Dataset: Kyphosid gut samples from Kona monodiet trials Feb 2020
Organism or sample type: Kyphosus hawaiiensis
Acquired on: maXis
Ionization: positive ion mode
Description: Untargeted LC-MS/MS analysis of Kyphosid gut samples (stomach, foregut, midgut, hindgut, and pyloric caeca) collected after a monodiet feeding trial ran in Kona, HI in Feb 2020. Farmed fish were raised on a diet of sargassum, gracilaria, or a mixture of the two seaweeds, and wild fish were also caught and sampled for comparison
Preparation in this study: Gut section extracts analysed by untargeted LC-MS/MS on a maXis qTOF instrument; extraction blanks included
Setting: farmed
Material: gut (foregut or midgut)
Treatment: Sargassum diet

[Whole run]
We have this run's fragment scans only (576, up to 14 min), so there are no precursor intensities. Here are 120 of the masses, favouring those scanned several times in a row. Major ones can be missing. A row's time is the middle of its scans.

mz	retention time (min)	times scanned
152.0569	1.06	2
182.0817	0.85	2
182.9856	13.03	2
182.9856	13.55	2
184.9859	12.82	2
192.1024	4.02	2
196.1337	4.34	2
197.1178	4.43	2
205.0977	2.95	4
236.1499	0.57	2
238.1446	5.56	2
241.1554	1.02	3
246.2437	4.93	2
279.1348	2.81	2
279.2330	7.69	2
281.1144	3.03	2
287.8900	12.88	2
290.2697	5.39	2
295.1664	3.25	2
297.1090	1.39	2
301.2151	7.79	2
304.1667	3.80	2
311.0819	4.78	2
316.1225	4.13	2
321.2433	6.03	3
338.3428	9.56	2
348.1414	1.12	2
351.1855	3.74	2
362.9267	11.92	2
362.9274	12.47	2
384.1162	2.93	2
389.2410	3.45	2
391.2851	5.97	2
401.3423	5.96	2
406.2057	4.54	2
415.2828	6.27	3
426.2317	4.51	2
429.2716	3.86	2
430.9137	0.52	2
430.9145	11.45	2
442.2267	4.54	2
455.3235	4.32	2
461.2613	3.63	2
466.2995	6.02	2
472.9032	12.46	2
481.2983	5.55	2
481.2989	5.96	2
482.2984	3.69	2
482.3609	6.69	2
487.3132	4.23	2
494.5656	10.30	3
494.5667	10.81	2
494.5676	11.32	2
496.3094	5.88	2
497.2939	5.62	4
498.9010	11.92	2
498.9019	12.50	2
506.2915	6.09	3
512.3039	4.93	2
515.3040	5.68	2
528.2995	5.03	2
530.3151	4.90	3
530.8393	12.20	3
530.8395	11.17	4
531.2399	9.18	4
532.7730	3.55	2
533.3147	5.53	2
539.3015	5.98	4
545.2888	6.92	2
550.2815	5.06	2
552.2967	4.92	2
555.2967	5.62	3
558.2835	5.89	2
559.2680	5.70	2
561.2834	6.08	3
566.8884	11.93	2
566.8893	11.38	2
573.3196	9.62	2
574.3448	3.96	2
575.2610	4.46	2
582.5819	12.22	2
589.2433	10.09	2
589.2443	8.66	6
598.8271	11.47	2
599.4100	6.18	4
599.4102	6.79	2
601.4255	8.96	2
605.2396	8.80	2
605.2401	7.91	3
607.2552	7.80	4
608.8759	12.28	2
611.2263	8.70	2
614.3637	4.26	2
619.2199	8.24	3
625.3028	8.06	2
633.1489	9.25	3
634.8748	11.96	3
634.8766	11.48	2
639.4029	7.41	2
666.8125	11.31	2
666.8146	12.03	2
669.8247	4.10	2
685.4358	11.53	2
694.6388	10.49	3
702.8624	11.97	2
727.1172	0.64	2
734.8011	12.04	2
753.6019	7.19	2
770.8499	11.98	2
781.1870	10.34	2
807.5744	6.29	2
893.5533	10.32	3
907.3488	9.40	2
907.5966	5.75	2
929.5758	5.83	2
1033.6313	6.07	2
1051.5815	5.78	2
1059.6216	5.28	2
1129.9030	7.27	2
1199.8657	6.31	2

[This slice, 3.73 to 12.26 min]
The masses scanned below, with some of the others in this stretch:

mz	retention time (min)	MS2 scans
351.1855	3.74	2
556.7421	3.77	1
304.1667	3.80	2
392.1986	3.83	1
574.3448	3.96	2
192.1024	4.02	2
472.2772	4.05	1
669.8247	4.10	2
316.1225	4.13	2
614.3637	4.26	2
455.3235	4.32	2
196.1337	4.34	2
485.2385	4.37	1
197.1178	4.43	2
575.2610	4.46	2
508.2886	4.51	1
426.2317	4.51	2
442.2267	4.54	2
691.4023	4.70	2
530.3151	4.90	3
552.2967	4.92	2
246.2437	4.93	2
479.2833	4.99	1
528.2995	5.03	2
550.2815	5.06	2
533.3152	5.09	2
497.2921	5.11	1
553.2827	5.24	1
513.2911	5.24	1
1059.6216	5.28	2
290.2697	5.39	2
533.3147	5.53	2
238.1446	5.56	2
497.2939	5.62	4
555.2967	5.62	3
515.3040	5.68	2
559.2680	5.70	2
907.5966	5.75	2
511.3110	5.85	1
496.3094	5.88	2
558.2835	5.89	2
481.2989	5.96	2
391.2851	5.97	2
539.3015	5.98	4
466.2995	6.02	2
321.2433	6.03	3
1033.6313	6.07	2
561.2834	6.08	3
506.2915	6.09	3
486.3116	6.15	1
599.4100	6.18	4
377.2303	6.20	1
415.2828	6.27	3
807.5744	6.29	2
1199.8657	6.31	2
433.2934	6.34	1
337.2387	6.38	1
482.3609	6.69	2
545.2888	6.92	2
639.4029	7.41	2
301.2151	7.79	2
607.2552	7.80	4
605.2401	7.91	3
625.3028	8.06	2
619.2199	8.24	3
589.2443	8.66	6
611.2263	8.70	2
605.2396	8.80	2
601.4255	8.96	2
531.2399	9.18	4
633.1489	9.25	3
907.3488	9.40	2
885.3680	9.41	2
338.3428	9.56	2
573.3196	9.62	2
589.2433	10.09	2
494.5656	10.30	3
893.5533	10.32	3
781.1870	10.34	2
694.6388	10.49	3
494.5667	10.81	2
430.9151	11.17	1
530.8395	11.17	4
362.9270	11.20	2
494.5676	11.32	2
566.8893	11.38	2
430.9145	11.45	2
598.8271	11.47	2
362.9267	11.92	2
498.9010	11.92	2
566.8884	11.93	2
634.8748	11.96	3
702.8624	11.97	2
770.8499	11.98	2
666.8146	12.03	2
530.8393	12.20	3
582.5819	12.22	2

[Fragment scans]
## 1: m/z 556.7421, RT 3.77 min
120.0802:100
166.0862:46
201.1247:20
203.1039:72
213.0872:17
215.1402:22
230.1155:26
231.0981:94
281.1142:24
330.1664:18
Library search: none. No confident formula. Small ions: 120.0802 C8H10N+. Often a marker: 120.0802 (phenylalanine immonium); isomers are possible.

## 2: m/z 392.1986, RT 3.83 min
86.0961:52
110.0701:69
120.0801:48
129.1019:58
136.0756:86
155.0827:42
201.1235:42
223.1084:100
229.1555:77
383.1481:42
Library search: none. No confident formula. Small ions: 120.0801 C8H10N+, 86.0961 C5H12N+. Often a marker: 120.0801 (phenylalanine immonium), 86.0961 (leucine or isoleucine immonium); isomers are possible.

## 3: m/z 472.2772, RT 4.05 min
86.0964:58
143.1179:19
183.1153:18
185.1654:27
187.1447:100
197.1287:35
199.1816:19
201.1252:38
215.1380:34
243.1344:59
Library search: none. No confident formula. Small ions: 86.0964 C5H12N+. Often a marker: 86.0964 (leucine or isoleucine immonium); isomers are possible.

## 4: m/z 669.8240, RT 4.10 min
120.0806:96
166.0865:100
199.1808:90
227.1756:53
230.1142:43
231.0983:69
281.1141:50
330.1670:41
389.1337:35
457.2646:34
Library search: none. No confident formula. Small ions: 120.0806 C8H10N+. Often a marker: 120.0806 (phenylalanine immonium); isomers are possible.

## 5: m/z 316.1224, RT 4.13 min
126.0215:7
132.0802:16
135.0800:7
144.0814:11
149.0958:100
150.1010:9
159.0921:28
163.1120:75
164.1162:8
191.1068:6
Ion C14H22NO5S+, likely [M+H]+ of C14H21NO5S; structure open.
Fragment ions: 126.0215 C2H8NO3S+; 132.0802 C9H10N+; 135.0800 C9H11O+; 144.0814 C10H10N+; 149.0958 C10H13O+; 163.1120 C11H15O+; 191.1068 C12H15O2+

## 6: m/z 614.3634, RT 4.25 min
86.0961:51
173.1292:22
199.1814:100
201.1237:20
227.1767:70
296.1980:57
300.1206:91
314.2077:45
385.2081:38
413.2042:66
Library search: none. No confident formula. Small ions: 86.0961 C5H12N+. Often a marker: 86.0961 (leucine or isoleucine immonium); isomers are possible.

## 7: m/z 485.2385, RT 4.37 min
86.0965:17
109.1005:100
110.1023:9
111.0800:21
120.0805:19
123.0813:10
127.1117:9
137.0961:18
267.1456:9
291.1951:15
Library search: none. No confident formula. Small ions: 123.0813 C8H11O+, 120.0805 C8H10N+, 109.1005 C8H13+, 86.0965 C5H12N+. Often a marker: 120.0805 (phenylalanine immonium), 86.0965 (leucine or isoleucine immonium); isomers are possible.

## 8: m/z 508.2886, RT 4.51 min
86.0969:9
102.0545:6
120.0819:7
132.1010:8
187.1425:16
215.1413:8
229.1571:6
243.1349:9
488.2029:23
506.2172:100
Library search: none. No confident formula. Small ions: 102.0545 C4H8NO2+, 86.0969 C5H12N+.

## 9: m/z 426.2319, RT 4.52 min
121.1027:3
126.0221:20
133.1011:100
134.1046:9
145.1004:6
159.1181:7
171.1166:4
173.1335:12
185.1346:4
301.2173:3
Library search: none. No confident formula. Small ions: 173.1335 C13H17+, 145.1004 C11H13+, 133.1011 C10H13+.

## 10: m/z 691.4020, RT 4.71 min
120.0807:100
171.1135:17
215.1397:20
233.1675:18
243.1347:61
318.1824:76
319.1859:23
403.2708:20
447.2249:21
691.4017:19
[M+H]+ of C34H54N6O9; a weak lead is CCC(C)C(N)C(=O)NCC(=O)NC(Cc1ccccc1)C(=O)NC(C(=O)NC(C(=O)NC(CCC(=O)O)C(=O)O)C(C)CC)C(C)CC or something close to it.
Fragment ions: 120.0807 C8H10N+; 171.1135 C8H15N2O2+; 215.1397 C10H19N2O3+; 447.2249 C22H31N4O6+; 691.4017 C34H55N6O9+ precursor

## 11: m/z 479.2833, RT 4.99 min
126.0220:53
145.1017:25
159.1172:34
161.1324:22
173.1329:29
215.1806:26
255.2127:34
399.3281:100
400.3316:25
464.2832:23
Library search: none. No confident formula. Small ions: 173.1329 C13H17+, 161.1324 C12H17+, 159.1172 C12H15+, 145.1017 C11H13+.

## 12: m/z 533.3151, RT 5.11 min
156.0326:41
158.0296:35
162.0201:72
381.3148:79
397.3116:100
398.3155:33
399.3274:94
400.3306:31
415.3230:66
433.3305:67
Likely 5b-Cyprinol sulfate, CC(CCCC(CO)COS(=O)(=O)O)C1CCC2C3C(O)CC4CC(O)CCC4(C)C3CC(O)C12C or a close isomer (C27H48O8S, [M+H]+). Class: Steroids and steroid derivatives.
Fragment ions: 397.3116 C24H45O2S+; 399.3274 C24H47O2S+; 415.3230 C24H47O3S+; 433.3305 C27H45O4+

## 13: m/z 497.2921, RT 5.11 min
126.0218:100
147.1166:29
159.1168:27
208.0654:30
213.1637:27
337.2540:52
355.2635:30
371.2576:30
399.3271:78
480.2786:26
The ion is C27H45O6S+.
Fragment ions: 147.1166 C11H15+; 159.1168 C12H15+; 213.1637 C16H21+; 355.2635 C24H35O2+; 371.2576 C24H35O3+; 399.3271 C27H43O2+ (loss of H2O4S)

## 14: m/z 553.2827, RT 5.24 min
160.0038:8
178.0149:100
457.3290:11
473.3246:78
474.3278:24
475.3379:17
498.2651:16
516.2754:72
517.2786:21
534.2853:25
The ion is C27H46NaO8S+. Another ion of the same compound would help confirm this.

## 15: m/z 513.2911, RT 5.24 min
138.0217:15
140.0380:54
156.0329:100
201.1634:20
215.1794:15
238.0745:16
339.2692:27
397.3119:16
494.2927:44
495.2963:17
Best ion formula, uncertain: C27H45O7S+. Another ion of the same compound would help confirm this. Much of the strong signal is not assigned to this ion.

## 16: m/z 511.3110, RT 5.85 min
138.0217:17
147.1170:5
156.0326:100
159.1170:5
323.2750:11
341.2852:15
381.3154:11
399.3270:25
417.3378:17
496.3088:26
Best ion formula, uncertain: C28H47O6S+. A better scan would help confirm this. Much of the strong signal is not assigned to this ion.

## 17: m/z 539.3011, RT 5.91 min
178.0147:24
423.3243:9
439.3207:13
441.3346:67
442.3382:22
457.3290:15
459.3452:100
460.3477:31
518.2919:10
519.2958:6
Ion C27H48NaO7S+, likely [M+Na]+ of C27H48O7S; structure open.
Fragment ions: 423.3243 C24H48NaO2S+; 441.3346 C27H46NaO3+ (loss of H2O4S); 457.3290 C27H46NaO4+ (loss of H2O3S); 459.3452 C27H48NaO4+ (loss of SO3)

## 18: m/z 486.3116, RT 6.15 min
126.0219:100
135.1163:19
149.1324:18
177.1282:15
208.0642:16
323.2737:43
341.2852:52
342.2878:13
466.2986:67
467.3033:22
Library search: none. No confident formula. Small ions: 149.1324 C11H17+, 135.1163 C10H15+.

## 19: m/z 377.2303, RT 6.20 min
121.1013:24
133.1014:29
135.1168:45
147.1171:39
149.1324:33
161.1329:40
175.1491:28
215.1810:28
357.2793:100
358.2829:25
Best ion formula, uncertain: C22H33O5+. This spectrum alone may not be enough to confirm it.
Fragment ions: 121.1013 C9H13+; 133.1014 C10H13+; 135.1168 C10H15+; 147.1171 C11H15+; 149.1324 C11H17+; 161.1329 C12H17+; 175.1491 C13H19+

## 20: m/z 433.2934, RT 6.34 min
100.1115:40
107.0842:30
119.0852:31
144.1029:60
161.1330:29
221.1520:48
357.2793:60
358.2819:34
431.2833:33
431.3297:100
Best ion formula, uncertain: C24H42NaO5+. Another ion of the same compound would help confirm this.

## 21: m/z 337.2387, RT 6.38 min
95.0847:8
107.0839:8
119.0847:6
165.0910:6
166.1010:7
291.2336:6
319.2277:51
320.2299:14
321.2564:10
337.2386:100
Best ion formula, uncertain: C20H33O4+. Another ion of the same compound would help confirm this.
Fragment ions: 95.0847 C7H11+; 119.0847 C9H11+; 165.0910 C10H13O2+; 319.2277 C20H31O3+ (loss of H2O); 337.2386 C20H33O4+ precursor

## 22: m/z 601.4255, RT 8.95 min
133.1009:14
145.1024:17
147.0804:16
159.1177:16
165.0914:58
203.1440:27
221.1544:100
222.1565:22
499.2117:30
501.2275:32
Best ion formula, uncertain: C40H57O4+. Class: Prenol lipids.
Fragment ions: 133.1009 C10H13+; 147.0804 C10H11O+; 159.1177 C12H15+; 165.0914 C10H13O2+; 203.1440 C14H19O+; 221.1544 C14H21O2+

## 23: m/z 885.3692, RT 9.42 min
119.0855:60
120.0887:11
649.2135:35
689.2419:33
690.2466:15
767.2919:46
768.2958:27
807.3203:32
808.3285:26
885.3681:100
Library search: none. No confident formula. Neutral losses: C6H6 to 807.3203. Small ions: 119.0855 C9H11+.

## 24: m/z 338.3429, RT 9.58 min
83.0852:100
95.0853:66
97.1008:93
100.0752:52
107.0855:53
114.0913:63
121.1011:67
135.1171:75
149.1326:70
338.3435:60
Ion C22H44NO+, likely [M+H]+ of C22H43NO; structure open. Class: Fatty Acyls.
Fragment ions: 83.0852 C6H11+; 95.0853 C7H11+; 97.1008 C7H13+; 100.0752 C5H10NO+; 107.0855 C8H11+; 114.0913 C6H12NO+; 121.1011 C9H13+; 135.1171 C10H15+; 149.1326 C11H17+; 338.3435 C22H44NO+ precursor

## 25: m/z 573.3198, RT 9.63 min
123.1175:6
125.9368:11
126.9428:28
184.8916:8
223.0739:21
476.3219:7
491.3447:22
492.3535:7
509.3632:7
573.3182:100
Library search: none. No confident formula. Small ions: 123.1175 C9H15+.

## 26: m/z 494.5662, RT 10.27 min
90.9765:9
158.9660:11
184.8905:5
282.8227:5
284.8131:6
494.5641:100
Best ion formula, uncertain: C34H72N+.

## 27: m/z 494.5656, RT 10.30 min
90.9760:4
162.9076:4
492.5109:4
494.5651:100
Best ion formula, uncertain: C34H72N+. A better scan would help confirm this.

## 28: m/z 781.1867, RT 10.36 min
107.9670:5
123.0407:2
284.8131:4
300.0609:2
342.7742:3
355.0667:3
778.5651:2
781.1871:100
Reads as siloxane background ion. A better scan would help confirm this.

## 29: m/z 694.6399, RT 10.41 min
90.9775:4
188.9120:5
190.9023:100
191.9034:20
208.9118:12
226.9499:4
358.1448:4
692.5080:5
Reads as inorganic or metal-containing ion.

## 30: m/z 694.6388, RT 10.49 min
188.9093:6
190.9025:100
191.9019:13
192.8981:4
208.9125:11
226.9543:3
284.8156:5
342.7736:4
Reads as inorganic or metal-containing ion.

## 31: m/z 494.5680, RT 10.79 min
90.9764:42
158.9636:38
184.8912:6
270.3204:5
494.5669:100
Best ion formula, uncertain: C34H72N+.

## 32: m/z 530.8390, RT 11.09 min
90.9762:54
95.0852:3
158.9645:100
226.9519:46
Reads as salt cluster ion (C5H9O12Cl2Na7K+).

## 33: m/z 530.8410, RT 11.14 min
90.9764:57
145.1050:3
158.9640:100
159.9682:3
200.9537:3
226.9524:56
Reads as salt cluster ion (C5H9O12Cl2Na7K+).

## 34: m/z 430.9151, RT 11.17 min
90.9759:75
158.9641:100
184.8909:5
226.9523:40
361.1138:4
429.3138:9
Reads as salt cluster ion.

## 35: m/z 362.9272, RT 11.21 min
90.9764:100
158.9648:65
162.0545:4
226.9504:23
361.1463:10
Reads as salt cluster ion.

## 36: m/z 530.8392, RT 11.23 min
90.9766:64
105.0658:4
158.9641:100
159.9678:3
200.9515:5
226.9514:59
Reads as salt cluster ion (C5H9O12Cl2Na7K+).

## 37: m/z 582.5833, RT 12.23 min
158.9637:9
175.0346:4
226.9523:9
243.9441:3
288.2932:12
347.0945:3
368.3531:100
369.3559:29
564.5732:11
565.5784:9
A weak lead: Cer 37:0;O2, C37H75NO3, [M+H]+.
Fragment ions: 368.3531 C23H46NO2+; 564.5732 C37H74NO2+ (loss of H2O)

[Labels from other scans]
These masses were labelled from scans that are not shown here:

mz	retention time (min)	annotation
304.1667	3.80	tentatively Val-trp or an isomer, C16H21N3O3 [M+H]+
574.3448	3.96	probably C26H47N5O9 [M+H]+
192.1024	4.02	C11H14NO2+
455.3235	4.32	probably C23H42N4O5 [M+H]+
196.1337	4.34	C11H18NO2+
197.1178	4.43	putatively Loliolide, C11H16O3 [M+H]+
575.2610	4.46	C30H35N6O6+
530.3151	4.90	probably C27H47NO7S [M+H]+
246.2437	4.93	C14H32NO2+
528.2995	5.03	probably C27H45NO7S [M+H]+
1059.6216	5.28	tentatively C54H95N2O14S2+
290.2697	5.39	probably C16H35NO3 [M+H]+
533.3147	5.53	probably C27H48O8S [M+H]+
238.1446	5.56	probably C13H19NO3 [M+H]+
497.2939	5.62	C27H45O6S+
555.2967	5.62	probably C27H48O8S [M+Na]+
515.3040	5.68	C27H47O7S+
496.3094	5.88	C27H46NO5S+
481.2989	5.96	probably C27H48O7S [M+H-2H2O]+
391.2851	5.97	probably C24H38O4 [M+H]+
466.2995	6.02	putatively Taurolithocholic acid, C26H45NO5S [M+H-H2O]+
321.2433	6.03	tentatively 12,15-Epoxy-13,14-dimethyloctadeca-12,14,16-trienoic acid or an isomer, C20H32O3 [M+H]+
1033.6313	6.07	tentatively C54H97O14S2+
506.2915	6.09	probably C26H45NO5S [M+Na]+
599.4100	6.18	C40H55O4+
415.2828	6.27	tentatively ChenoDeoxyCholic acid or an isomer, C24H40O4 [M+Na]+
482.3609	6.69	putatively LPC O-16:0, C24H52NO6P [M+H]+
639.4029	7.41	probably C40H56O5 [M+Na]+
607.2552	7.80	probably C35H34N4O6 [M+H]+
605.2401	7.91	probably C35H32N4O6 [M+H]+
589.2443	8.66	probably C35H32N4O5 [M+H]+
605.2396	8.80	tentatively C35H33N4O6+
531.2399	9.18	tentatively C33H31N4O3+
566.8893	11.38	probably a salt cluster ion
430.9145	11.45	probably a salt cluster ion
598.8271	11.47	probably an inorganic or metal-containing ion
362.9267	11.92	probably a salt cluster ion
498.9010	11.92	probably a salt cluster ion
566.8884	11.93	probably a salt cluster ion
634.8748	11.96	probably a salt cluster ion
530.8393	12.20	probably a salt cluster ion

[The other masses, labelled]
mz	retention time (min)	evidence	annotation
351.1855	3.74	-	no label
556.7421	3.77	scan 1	no label
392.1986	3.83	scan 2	no label
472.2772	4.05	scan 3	no label
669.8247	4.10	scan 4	no label
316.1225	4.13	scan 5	probably C14H21NO5S [M+H]+
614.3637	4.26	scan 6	no label
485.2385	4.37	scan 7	no label
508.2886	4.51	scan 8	no label
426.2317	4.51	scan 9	no label
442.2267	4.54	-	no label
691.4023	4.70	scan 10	tentatively CCC(C)C(N)C(=O)NCC(=O)NC(Cc1ccccc1)C(=O)NC(C(=O)NC(C(=O)NC(CCC(=O)O)C(=O)O)C(C)CC)C(C)CC or an isomer, C34H54N6O9 [M+H]+
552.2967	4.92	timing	probably [M+Na]+ of the molecule that gives 530.3151 (C27H47NO7S)
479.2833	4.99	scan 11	no label
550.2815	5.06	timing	probably [M+Na]+ of the molecule that gives 528.2995 (C27H45NO7S)
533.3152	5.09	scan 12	likely 5b-Cyprinol sulfate or an isomer, C27H48O8S [M+H]+
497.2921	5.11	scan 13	C27H45O6S+
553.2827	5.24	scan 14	probably C27H46NaO8S+
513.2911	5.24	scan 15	tentatively C27H45O7S+ (the spectrum may be mixed)
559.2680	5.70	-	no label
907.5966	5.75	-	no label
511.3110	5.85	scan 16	tentatively C28H47O6S+ (the spectrum may be mixed)
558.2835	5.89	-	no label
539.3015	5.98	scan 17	probably C27H48O7S [M+Na]+
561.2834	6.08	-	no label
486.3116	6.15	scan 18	no label
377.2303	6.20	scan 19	tentatively C22H33O5+
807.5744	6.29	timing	probably [2M+Na]+ of the molecule that gives 415.2828 (tentatively ChenoDeoxyCholic acid or an isomer)
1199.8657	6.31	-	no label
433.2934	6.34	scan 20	tentatively C24H42NaO5+
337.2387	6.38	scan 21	tentatively C20H33O4+
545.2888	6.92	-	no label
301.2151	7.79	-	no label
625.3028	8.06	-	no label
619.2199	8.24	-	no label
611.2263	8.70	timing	probably [M+Na]+ of the molecule that gives 589.2443 (C35H32N4O5)
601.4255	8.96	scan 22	tentatively C40H57O4+
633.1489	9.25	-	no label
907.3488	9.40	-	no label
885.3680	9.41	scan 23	no label
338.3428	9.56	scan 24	probably C22H43NO [M+H]+
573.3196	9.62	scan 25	no label
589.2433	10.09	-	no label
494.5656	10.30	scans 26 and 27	tentatively C34H72N+
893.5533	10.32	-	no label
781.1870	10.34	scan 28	probably a siloxane background ion
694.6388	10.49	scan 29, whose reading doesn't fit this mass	no label
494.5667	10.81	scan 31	tentatively C34H72N+
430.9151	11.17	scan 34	probably a salt cluster ion
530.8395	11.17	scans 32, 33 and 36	probably a salt cluster ion
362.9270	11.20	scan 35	probably a salt cluster ion
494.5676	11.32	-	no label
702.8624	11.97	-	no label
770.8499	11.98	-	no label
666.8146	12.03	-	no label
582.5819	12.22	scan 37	tentatively Cer 37:0;O2, C37H75NO3 [M+H]+

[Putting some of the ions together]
- At 4.90 min, 2 masses probably come from one molecule, C27H47NO7S: 530.3151 [M+H]+ and 552.2967 [M+Na]+.
- At 5.03 min, 2 masses probably come from one molecule, C27H45NO7S: 528.2995 [M+H]+ and 550.2815 [M+Na]+.
- At 6.27 min, 2 masses probably come from one molecule, tentatively ChenoDeoxyCholic acid or an isomer (C24H40O4): 415.2828 [M+Na]+ and 807.5744 [2M+Na]+.
- At 8.66 min, 2 masses probably come from one molecule, C35H32N4O5: 589.2443 [M+H]+ and 611.2263 [M+Na]+.